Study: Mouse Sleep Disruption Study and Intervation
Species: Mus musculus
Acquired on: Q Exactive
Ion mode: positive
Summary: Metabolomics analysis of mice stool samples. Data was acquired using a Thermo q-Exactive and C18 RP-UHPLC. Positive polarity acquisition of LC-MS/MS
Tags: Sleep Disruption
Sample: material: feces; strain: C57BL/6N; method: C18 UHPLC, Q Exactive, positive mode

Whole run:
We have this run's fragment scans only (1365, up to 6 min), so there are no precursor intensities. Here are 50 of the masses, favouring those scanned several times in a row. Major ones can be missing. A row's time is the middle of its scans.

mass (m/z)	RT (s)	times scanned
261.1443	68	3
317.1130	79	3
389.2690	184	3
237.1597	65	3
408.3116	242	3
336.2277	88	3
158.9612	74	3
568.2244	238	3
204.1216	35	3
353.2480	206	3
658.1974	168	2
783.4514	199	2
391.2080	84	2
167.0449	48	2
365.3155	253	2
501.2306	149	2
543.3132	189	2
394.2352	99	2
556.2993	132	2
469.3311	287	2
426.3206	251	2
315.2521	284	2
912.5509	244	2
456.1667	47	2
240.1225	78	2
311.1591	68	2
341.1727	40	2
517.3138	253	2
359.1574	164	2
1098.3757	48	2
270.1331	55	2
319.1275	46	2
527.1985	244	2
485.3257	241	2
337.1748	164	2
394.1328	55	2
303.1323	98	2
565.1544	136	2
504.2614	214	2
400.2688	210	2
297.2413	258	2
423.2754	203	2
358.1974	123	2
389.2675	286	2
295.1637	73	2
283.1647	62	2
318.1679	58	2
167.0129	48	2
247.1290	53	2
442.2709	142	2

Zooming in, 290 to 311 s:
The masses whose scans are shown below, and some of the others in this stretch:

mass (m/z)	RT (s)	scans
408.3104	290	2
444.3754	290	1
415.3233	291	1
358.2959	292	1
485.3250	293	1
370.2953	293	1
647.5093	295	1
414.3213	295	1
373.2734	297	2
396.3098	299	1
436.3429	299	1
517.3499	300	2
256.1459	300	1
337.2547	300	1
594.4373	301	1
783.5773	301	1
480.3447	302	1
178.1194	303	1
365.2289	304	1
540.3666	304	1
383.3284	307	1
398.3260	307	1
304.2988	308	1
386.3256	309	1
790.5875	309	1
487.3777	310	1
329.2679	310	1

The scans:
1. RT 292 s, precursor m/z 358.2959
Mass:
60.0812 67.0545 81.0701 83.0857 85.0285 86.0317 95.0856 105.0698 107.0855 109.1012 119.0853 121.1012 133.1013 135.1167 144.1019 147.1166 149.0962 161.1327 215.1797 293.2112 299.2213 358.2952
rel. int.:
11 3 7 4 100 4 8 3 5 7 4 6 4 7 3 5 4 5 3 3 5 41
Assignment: Level 3: CAR 13:0 | C20H39NO4 | [M+H]+. Branching and the place of the chain on the backbone are not determined.
Peak assignments: 358.2952: precursor; 299.2213: C17H31O4+ loss of C3H9N; 161.1327: C12H17+; 147.1166: C11H15+; 135.1167: C10H15+; 121.1012: C9H13+; 109.1012: C8H13+; 107.0855: C8H11+; 95.0856: C7H11+; 85.0285: C4H5O2+; 83.0857: C6H11+; 81.0701: C6H9+; 60.0812: C3H10N+

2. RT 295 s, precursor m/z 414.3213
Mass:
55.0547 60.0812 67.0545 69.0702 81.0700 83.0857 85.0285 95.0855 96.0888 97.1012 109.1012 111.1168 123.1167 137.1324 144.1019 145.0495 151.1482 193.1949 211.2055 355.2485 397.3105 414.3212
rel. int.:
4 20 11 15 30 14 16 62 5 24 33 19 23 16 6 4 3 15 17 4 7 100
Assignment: The ion is C23H44NO5+.
Peak assignments: 414.3212: precursor; 355.2485: C20H35O5+ loss of C3H9N; 211.2055: C14H27O+; 193.1949: C14H25+; 151.1482: C11H19+; 145.0495: C6H9O4+; 144.1019: C7H14NO2+; 137.1324: C10H17+; 123.1167: C9H15+; 111.1168: C8H15+; 109.1012: C8H13+; 97.1012: C7H13+; 95.0855: C7H11+; 85.0285: C4H5O2+; 83.0857: C6H11+; 81.0700: C6H9+; 69.0702: C5H9+; 67.0545: C5H7+; 60.0812: C3H10N+; 55.0547: C4H7+

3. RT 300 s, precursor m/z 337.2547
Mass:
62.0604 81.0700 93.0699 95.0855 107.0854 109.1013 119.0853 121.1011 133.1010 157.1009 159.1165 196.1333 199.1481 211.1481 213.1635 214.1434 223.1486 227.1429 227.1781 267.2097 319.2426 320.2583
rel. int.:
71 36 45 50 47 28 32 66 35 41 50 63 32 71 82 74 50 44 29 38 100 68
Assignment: By mass alone: 133.1010 C10H13+, 121.1011 C9H13+, 119.0853 C9H11+, 109.1013 C8H13+, 107.0854 C8H11+, 95.0855 C7H11+, 93.0699 C7H9+, 81.0700 C6H9+, 62.0604 C2H8NO+.

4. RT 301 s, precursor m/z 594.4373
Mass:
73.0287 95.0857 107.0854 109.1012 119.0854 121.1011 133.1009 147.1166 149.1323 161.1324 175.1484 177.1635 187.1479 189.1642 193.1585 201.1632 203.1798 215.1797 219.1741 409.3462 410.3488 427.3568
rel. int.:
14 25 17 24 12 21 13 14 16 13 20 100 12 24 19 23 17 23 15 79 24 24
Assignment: Likely formula C34H56O7 ([M+NH4]+, ion C34H60NO7+).
Peak assignments: 427.3568: C29H47O2+; 219.1741: C15H23O+; 215.1797: C16H23+; 203.1798: C15H23+; 201.1632: C15H21+; 193.1585: C13H21O+; 189.1642: C14H21+; 187.1479: C14H19+; 177.1635: C13H21+; 175.1484: C13H19+; 161.1324: C12H17+; 149.1323: C11H17+; 147.1166: C11H15+; 133.1009: C10H13+; 121.1011: C9H13+; 119.0854: C9H11+; 109.1012: C8H13+; 107.0854: C8H11+; 95.0857: C7H11+; 73.0287: C3H5O2+

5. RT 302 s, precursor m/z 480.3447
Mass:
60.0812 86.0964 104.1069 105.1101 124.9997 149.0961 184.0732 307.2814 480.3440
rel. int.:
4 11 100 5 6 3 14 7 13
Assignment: The ion is C24H51NO6P+. Likely class: Glycerophospholipids.
Peak assignments: 480.3440: precursor; 184.0732: C5H15NO4P+; 124.9997: C2H6O4P+; 104.1069: C5H14NO+; 86.0964: C5H12N+

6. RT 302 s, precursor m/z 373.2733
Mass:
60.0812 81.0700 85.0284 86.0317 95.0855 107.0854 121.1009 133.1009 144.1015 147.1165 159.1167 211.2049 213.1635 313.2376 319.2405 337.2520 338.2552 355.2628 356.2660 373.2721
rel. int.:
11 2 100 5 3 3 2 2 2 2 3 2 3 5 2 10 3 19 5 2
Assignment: The ion is C24H37O3+. May be an in-source fragment.
Peak assignments: 373.2721: precursor; 355.2628: C24H35O2+ loss of H2O; 337.2520: C24H33O+ loss of 2 H2O; 85.0284: C4H5O2+

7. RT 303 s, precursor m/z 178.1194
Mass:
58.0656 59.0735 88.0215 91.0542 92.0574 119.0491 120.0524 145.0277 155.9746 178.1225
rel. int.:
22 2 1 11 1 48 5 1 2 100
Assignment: By mass alone: 58.0656 C3H8N+.

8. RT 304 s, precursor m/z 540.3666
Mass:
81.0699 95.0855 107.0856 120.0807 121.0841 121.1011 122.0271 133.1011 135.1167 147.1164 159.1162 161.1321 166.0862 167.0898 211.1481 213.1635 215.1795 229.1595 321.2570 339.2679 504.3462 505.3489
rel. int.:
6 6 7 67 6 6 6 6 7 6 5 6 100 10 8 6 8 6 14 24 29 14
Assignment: [M+H]+ of Phe-DCA (C33H49NO5); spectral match. CC(CCC(=O)NC(Cc1ccccc1)C(=O)O)C1CCC2C3CCC4CC(O)CCC4(C)C3CC(O)C12C The spectrum does not separate it from Phenylalanine conjugated chenodeoxycholic acid (CC(CCC(=O)NC(Cc1ccccc1)C(=O)O)C1CCC2C3C(O)CC4CC(O)CCC4(C)C3CCC12C).
Peak assignments: 504.3462: C33H46NO3+ loss of 2 H2O; 339.2679: C24H35O+; 321.2570: C24H33+; 229.1595: C16H21O+; 215.1795: C16H23+; 213.1635: C16H21+; 211.1481: C16H19+; 166.0862: C9H12NO2+; 161.1321: C12H17+; 159.1162: C12H15+; 147.1164: C11H15+; 135.1167: C10H15+; 133.1011: C10H13+; 121.1011: C9H13+; 120.0807: C8H10N+; 107.0856: C8H11+; 95.0855: C7H11+; 81.0699: C6H9+

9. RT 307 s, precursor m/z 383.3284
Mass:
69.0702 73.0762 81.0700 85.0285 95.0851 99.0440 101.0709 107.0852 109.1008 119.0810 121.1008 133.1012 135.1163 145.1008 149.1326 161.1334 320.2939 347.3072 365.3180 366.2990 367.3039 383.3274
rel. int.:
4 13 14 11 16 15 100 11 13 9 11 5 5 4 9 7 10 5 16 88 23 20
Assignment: Ion formula probably C27H43O+. May be an in-source fragment.

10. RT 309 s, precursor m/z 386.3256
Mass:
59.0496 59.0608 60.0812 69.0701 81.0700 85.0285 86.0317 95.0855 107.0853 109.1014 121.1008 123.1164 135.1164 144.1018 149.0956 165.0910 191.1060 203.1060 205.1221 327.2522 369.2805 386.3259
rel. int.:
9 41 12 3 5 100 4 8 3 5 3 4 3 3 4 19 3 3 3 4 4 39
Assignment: CAR 15:0, C22H43NO4, [M+H]+; acylcarnitine by its class-specific fragments.
Peak assignments: 386.3259: precursor; 327.2522: C19H35O4+ loss of C3H9N; 165.0910: C10H13O2+; 123.1164: C9H15+; 109.1014: C8H13+; 95.0855: C7H11+; 85.0285: C4H5O2+; 81.0700: C6H9+; 60.0812: C3H10N+; 59.0496: C3H7O+

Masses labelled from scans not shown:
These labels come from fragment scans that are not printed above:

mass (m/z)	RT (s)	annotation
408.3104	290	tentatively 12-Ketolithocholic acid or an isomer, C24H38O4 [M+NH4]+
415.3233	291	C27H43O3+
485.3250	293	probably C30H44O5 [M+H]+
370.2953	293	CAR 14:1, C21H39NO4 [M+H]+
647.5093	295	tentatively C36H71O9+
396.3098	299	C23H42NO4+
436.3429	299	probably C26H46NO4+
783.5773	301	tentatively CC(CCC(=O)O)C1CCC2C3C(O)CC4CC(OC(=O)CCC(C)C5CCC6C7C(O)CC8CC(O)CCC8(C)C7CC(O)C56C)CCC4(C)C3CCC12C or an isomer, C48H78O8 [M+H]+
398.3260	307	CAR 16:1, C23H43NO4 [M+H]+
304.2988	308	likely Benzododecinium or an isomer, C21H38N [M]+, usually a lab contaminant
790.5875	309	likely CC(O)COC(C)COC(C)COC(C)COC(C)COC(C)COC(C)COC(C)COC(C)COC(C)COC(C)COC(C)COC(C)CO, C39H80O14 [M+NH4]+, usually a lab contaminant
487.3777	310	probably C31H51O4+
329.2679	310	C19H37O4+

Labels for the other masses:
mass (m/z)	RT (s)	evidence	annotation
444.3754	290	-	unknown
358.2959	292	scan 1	CAR 13:0, C20H39NO4 [M+H]+
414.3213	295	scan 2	C23H44NO5+
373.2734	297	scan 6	C24H37O3+
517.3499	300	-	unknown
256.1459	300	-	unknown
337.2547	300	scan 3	unknown
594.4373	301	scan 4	probably C34H56O7 [M+NH4]+
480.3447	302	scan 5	C24H51NO6P+
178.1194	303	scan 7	unknown
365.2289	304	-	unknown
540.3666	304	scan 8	putatively Phe-DCA or an isomer, C33H49NO5 [M+H]+
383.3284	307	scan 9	tentatively C27H43O+
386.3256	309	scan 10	CAR 15:0, C22H43NO4 [M+H]+